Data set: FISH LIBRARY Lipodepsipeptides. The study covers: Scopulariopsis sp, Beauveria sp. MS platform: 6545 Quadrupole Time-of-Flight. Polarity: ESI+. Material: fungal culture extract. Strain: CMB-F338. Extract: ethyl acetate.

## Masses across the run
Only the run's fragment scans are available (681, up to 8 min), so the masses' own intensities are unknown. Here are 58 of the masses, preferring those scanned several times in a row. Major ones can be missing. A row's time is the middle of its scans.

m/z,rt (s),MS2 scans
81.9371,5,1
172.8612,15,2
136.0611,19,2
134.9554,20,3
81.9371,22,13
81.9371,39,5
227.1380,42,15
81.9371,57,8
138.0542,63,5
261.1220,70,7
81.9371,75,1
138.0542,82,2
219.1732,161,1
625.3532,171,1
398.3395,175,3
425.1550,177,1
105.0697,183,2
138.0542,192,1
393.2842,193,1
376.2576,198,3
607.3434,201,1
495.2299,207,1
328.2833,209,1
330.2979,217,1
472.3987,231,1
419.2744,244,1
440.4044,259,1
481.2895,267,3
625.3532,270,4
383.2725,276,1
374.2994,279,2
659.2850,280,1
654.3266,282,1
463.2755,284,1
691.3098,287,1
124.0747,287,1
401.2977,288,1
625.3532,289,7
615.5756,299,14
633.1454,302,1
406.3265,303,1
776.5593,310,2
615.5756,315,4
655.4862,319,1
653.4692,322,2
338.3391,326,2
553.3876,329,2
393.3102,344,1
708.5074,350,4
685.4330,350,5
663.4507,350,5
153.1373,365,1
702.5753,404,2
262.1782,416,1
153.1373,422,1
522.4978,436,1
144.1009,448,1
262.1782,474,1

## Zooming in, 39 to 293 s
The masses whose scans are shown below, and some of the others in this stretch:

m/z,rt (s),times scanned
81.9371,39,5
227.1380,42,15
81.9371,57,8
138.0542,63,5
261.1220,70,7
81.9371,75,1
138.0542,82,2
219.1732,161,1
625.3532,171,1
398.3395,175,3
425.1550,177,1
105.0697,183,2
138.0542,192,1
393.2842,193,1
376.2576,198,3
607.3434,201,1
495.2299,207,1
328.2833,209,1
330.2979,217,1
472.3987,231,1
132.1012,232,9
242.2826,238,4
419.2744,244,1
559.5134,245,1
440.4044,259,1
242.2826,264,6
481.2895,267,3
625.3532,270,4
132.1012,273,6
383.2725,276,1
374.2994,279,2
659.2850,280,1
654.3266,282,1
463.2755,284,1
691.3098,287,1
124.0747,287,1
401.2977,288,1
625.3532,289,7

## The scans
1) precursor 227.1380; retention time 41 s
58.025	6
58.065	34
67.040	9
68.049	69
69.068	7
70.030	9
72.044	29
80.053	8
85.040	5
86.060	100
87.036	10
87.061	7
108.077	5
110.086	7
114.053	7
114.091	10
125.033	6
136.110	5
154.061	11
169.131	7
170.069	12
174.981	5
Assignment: C11H19N2O3+; most likely C11H18N2O3 as [M+H]+. No structure assigned. Likely class: Carboxylic acids and derivatives.
Assigned peaks:
58.065: C3H8N+ loss of C8H11NO3
68.049: C4H6N+ loss of C7H13NO3
69.068: C5H9+ loss of C6H10N2O3
70.030: C3H4NO+ loss of C8H15NO2
72.044: C3H6NO+ loss of C8H13NO2
85.040: C3H5N2O+ loss of C8H14O2
86.060: C4H8NO+ loss of C7H11NO2
114.053: C5H8NO2+ loss of C6H11NO
114.091: C6H12NO+ loss of C5H7NO2
125.033: C5H5N2O2+ loss of C6H14O
136.110: C9H14N+ loss of C2H5NO3
Structure candidates for C11H18N2O3 [M+H]+, most likely first:
0.44 cyclo(L-Leu-L-4-Hyp), CC(C)CC1NC(=O)C2CC(O)CN2C1=O
0.05 cyclo(2-Hydroxy-Pro-Leu), CC(C)CC1NC(=O)C2(O)CCCN2C1=O
0.04 CCC(C)C1NC(=O)C2CC(O)CN2C1=O
0.47 none of these

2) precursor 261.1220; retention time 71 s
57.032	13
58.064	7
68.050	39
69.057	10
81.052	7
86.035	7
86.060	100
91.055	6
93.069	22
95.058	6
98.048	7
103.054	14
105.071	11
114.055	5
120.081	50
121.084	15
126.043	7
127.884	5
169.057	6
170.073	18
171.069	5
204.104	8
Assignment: C14H17N2O3+; most likely C14H16N2O3 as [M+H]+. No structure assigned. Likely class: Carboxylic acids and derivatives.
Assigned peaks:
57.032: C3H5O+
58.064: C3H8N+
68.050: C4H6N+ loss of C10H11NO3
86.060: C4H8NO+ loss of C10H9NO2
91.055: C7H7+ loss of C7H10N2O3
93.069: C7H9+ loss of C7H8N2O3
95.058: C5H7N2+ loss of C9H10O3
103.054: C8H7+ loss of C6H10N2O3
105.071: C8H9+ loss of C6H8N2O3
114.055: C5H8NO2+ loss of C9H9NO
120.081: C8H10N+ loss of C6H7NO3
Structure candidates for C14H16N2O3 [M+H]+, most likely first:
0.43 cyclo(Phe-4-Hyp), O=C1C(Cc2ccccc2)N=C(O)C2CC(O)CN12
0.21 cyclo(-L-Phe-D-6-Hyp), O=C1C(Cc2ccccc2)N=C(O)C2(O)CCCN12
0.07 O=C1NC(Cc2ccccc2)C(=O)N2CCC(O)C12
0.06 3S-hydroxylcyclo(S-Pro-S-Phe), O=C1NC(Cc2ccccc2)C(=O)N2C(O)CCC12
0.23 none of these

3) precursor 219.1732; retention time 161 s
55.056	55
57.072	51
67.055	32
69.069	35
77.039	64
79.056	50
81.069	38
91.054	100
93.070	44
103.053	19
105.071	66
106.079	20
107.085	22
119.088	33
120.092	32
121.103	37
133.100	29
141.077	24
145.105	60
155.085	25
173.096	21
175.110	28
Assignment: Composition C15H23O+; not identified further.
Assigned peaks:
55.056: C4H7+ loss of C11H16O
67.055: C5H7+ loss of C10H16O
69.069: C5H9+ loss of C10H14O
77.039: C6H5+ loss of C9H18O
81.069: C6H9+ loss of C9H14O
91.054: C7H7+ loss of C8H16O
93.070: C7H9+ loss of C8H14O
103.053: C8H7+ loss of C7H16O
105.071: C8H9+ loss of C7H14O
107.085: C8H11+ loss of C7H12O
121.103: C9H13+ loss of C6H10O
133.100: C10H13+ loss of C5H10O
175.110: C12H15O+ loss of C3H8

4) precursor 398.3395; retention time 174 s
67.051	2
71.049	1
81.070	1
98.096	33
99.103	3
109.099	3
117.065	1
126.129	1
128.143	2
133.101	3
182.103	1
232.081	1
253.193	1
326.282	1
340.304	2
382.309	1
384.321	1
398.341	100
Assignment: [M+H]+ of C27H43NO; a weak lead is Solanidine, CC1CCC2C(C)C3C(CC4C5CC=C6CC(O)CCC6(C)C5CCC43C)N2C1 or something close to it.
Assigned peaks:
98.096: C6H12N+
126.129: C8H16N+
128.143: C8H18N+
133.101: C10H13+
398.341: C27H44NO+ (precursor)
Structure candidates for C27H43NO [M+H]+, most likely first:
0.47 Solanidine, CC1CCC2C(C)C3C(CC4C5CC=C6CC(O)CCC6(C)C5CCC43C)N2C1
0.07 CC1CCC2C(C)C3(C)C4CCC5C(CC=C6CC(O)CCC65C)C4CC3N2C1
0.06 CC1CCC2C(C)C3CCC4C5CC=C6CC(O)CCC6(C)C5CCC34CN2C1
0.05 Veralinine, CC1CCC(C(C)C2(C)CCC3C2=CCC2C3CC=C3CC(O)CCC32C)NC1
0.04 CC1CCC2C(C)C3CCC4C(CC5C4CC=C4CC(O)CCC45C)C3CN2C1
0.31 none of these

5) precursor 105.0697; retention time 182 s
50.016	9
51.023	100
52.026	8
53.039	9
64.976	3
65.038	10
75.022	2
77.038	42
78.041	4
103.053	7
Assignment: Composition C8H9+; not identified further.
Assigned peaks:
51.023: C4H3+ loss of C4H6
53.039: C4H5+ loss of C4H4
65.038: C5H5+ loss of C3H4
77.038: C6H5+ loss of C2H4

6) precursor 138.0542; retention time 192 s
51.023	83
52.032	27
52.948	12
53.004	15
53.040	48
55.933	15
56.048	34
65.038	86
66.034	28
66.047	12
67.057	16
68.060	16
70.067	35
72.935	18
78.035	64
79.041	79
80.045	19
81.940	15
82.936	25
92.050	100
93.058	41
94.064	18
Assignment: Composition C7H8NO2+; not identified further. Likely class: Pyridines and derivatives.
Assigned peaks:
51.023: C4H3+ loss of C3H5NO2
56.048: C3H6N+ loss of C4H2O2
65.038: C5H5+ loss of C2H3NO2
66.034: C4H4N+ loss of C3H4O2
78.035: C5H4N+ loss of C2H4O2
92.050: C6H6N+ loss of CH2O2

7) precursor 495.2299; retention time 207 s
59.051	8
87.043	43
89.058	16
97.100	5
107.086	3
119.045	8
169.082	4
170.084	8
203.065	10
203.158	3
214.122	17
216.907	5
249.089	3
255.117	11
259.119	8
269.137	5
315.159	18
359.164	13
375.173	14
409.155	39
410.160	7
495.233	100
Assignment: By mass alone: 107.086 C8H11+, 97.100 C7H13+, 89.058 C4H9O2+, 87.043 C4H7O2+. No confident formula. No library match.

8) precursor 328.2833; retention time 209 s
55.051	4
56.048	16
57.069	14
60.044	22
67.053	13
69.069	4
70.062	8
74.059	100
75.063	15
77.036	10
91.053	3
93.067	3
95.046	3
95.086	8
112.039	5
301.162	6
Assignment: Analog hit: 3-hydroxyhexadecanoyl serine | CCCCCCCCCCCCCC(O)CC(=O)NC(CO)C(=O)O | [M+H]+ | delta -31.9898 | -O2. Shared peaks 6, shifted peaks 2. Formula C19H37NO3, [M+H]+. The scaffold is a hypothesis.
Assigned peaks:
56.048: C3H6N+
57.069: C4H9+
60.044: C2H6NO+
67.053: C5H7+
69.069: C5H9+
74.059: C3H8NO+
95.086: C7H11+

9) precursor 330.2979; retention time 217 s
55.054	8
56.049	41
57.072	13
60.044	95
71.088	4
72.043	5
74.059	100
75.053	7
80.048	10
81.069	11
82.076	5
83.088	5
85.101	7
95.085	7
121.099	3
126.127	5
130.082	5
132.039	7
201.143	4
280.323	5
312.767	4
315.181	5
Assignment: Composition C19H40NO3+; not identified further.
Assigned peaks:
55.054: C4H7+
56.049: C3H6N+
60.044: C2H6NO+
72.043: C3H6NO+
74.059: C3H8NO+
80.048: C5H6N+
81.069: C6H9+
85.101: C6H13+
95.085: C7H11+
126.127: C8H16N+

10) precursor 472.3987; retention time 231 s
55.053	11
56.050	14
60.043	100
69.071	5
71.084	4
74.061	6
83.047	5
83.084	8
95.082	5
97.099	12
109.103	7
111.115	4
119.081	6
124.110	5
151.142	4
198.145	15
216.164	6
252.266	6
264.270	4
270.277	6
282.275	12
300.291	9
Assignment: By mass alone: 109.103 C8H13+, 83.084 C6H11+, 74.061 C3H8NO+, 60.043 C2H6NO+, 56.050 C3H6N+, 55.053 C4H7+. No confident formula. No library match.

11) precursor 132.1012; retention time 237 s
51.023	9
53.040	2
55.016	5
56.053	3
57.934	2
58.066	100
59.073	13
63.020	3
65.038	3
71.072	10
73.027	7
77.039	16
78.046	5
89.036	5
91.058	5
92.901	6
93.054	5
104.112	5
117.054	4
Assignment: C6H14NO2+; most likely C6H13NO2 as [M+H]+. No structure assigned.
Assigned peaks:
51.023: C4H3+
55.016: C3H3O+
58.066: C3H8N+ loss of C3H6O2
73.027: C3H5O2+ loss of C3H9N
Structure candidates, most likely first:
0.32 Alanine betaine, CC(C(=O)[O-])[N+](C)(C)C as [M+H]+
0.07 (2-methoxy-2-oxoethyl)-trimethylazanium, COC(=O)C[N+](C)(C)C as [M]+
0.04 Beta-alanine betaine, C[N+](C)(C)CCC(=O)[O-] as [M+H]+
0.04 (3-hydroxy-2-oxopropyl)-trimethylazanium, C[N+](C)(C)CC(=O)CO as [M]+
0.53 none of these

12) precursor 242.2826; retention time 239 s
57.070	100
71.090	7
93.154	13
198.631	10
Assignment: Composition C16H36N+; not identified further. Likely class: Organonitrogen compounds.
Assigned peaks:
57.070: C4H9+ loss of C12H27N

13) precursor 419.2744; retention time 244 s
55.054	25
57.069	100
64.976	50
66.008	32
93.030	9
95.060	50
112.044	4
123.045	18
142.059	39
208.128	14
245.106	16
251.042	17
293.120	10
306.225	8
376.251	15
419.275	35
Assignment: By mass alone: 57.069 C4H9+, 55.054 C4H7+. No confident formula. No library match.

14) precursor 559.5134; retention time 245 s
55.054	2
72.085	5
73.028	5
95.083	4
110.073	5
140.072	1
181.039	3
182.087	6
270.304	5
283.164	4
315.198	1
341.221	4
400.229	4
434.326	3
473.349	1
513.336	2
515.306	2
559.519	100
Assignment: By mass alone: 140.072 C7H10NO2+, 73.028 C3H5O2+, 55.054 C4H7+. No confident formula. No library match.

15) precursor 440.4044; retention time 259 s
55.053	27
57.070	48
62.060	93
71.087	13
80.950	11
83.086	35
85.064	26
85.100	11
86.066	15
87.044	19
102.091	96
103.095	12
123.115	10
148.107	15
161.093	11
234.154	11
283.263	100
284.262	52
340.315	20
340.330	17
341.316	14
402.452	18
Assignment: C27H54NO3+; most likely C27H53NO3 as [M+H]+. No structure assigned. A better scan would help confirm this.
Assigned peaks:
55.053: C4H7+
57.070: C4H9+
62.060: C2H8NO+
83.086: C6H11+
85.064: C5H9O+
85.100: C6H13+
87.044: C4H7O2+
102.091: C5H12NO+
123.115: C9H15+
283.263: C18H35O2+ loss of C9H19NO
341.316: C25H41+
Structure candidates for C27H53NO3 [M+H]+, most likely first:
0.16 CCCCCCCCCCCCCCCC(=O)OCCN1C(C)(C)CC(O)CC1(C)C (in silico)
0.84 none of these

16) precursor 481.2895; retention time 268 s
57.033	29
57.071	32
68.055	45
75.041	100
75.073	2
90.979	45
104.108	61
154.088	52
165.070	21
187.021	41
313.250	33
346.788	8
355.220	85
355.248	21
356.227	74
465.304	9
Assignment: By mass alone: 104.108 C5H14NO+, 57.071 C4H9+, 57.033 C3H5O+. No confident formula. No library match.

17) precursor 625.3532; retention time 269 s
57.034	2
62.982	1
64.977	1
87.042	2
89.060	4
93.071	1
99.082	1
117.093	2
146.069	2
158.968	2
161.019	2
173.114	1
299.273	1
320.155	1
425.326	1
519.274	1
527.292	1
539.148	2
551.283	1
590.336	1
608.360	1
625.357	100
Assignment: By mass alone: 93.071 C7H9+, 89.060 C4H9O2+, 57.034 C3H5O+. No confident formula. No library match.

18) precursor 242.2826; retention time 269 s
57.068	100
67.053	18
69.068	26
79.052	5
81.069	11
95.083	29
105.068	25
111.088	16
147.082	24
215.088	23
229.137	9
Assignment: Composition C16H36N+; not identified further.

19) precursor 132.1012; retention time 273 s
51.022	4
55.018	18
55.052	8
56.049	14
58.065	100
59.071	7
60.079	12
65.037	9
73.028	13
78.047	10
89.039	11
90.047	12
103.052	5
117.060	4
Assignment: Composition C6H14NO2+; not identified further. A better scan would help confirm this.
Assigned peaks:
51.022: C4H3+
55.018: C3H3O+
56.049: C3H6N+ loss of C3H8O2
58.065: C3H8N+ loss of C3H6O2
60.079: C3H10N+ loss of C3H4O2
65.037: C5H5+
73.028: C3H5O2+ loss of C3H9N
Structure candidates, most likely first:
0.04 (2-hydroxy-3-oxopropyl)-trimethylazanium, C[N+](C)(C)CC(O)C=O as [M]+
0.04 acetyloxymethyl(trimethyl)azanium, CC(=O)OC[N+](C)(C)C as [M]+
0.04 Beta-alanine betaine, C[N+](C)(C)CCC(=O)[O-] as [M]+
0.88 none of these

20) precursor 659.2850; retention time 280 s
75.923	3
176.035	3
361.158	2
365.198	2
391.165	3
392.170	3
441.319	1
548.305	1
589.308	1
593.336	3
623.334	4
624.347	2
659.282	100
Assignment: Ion formula probably C33H50NaO8P2+. Another ion of the same compound would help confirm this.

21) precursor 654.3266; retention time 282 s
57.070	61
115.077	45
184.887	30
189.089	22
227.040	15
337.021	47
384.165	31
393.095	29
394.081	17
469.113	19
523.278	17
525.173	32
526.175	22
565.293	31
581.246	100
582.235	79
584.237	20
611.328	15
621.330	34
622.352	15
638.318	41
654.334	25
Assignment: By mass alone: 115.077 C6H11O2+, 57.070 C4H9+. No confident formula. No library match.

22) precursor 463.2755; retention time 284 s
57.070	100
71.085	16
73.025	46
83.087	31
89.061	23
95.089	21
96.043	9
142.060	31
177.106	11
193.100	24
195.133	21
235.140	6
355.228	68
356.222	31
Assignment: By mass alone: 89.061 C4H9O2+, 83.087 C6H11+, 71.085 C5H11+, 57.070 C4H9+. No confident formula. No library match.

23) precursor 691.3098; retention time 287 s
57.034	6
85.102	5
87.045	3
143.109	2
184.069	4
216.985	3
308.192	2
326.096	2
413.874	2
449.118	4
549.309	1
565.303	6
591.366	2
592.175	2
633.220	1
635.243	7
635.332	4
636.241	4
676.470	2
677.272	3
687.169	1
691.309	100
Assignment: Precursor loses C4H8 to 635.243. By mass alone: 87.045 C4H7O2+, 85.102 C6H13+, 57.034 C3H5O+. No confident formula. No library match.

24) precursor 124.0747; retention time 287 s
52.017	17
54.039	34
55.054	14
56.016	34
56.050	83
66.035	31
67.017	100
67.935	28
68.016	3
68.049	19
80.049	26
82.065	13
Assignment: C7H10NO+; most likely C7H9NO as [M+H]+. No structure assigned.
Assigned peaks:
52.017: C3H2N+ loss of C4H8O
55.054: C4H7+ loss of C3H3NO
56.050: C3H6N+ loss of C4H4O
66.035: C4H4N+ loss of C3H6O
67.017: C4H3O+ loss of C3H7N
68.049: C4H6N+ loss of C3H4O
80.049: C5H6N+ loss of C2H4O
82.065: C5H8N+ loss of C2H2O

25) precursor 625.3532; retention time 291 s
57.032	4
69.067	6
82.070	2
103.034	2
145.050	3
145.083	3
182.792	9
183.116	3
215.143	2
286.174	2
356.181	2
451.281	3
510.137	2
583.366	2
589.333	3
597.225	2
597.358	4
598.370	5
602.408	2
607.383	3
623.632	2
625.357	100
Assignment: Precursor loses CO to 597.358, 2 H2O to 589.333. By mass alone: 57.032 C3H5O+. No confident formula. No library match.

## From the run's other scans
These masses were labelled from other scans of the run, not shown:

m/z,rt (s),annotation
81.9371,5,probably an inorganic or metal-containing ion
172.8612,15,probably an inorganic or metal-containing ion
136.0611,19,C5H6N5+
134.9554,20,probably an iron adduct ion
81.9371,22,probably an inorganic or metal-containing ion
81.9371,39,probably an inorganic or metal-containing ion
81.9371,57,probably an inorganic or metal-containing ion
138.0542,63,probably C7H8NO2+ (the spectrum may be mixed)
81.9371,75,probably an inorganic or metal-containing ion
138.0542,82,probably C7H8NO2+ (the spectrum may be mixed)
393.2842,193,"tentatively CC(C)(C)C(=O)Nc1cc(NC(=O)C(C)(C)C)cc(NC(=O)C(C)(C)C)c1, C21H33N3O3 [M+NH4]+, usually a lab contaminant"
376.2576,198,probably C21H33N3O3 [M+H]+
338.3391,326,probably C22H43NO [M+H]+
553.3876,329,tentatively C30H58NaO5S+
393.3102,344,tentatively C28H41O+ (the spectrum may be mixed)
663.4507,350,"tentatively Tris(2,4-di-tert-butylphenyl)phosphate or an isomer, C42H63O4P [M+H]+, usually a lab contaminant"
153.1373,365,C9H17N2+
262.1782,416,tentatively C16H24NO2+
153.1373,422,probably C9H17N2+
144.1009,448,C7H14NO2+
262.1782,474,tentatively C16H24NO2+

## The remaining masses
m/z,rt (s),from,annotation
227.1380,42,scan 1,probably C11H18N2O3 [M+H]+
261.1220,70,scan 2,probably C14H16N2O3 [M+H]+
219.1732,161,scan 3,C15H23O+
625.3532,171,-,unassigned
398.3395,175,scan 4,"tentatively Solanidine or an isomer, C27H43NO [M+H]+"
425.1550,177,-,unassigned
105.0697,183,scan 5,C8H9+
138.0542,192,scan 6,C7H8NO2+
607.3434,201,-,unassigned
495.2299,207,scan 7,unassigned
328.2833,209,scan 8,probably C19H37NO3 [M+H]+
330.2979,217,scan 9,C19H40NO3+
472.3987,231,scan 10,unassigned
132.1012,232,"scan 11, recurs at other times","probably C6H13NO2 [M+H]+ (perhaps background, or a peak's tail)"
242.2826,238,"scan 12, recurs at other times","C16H36N+ (perhaps background, or a peak's tail)"
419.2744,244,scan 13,unassigned
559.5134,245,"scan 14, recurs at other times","unassigned (perhaps background, or a peak's tail)"
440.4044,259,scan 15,probably C27H53NO3 [M+H]+
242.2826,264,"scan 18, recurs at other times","probably C16H36N+ (perhaps background, or a peak's tail)"
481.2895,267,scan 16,unassigned
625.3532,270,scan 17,unassigned
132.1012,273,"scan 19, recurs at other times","probably C6H14NO2+ (perhaps background, or a peak's tail)"
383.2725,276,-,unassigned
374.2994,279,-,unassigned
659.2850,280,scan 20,tentatively C33H50NaO8P2+
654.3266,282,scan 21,unassigned
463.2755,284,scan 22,unassigned
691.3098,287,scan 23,unassigned
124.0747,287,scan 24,probably C7H9NO [M+H]+
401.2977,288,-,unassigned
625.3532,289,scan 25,unassigned
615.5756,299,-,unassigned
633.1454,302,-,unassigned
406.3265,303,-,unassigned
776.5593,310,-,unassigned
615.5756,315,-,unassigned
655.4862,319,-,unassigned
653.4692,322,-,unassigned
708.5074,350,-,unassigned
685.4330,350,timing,"probably [M+Na]+ of the molecule that gives 663.4507 (tentatively Tris(2,4-di-tert-butylphenyl)phosphate or an isomer), usually a lab contaminant"
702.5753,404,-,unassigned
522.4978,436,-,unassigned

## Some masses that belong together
- At 350 s, 2 masses probably come from one molecule, tentatively Tris(2,4-di-tert-butylphenyl)phosphate or an isomer (C42H63O4P), usually a lab contaminant: 663.4507 [M+H]+ and 685.4330 [M+Na]+.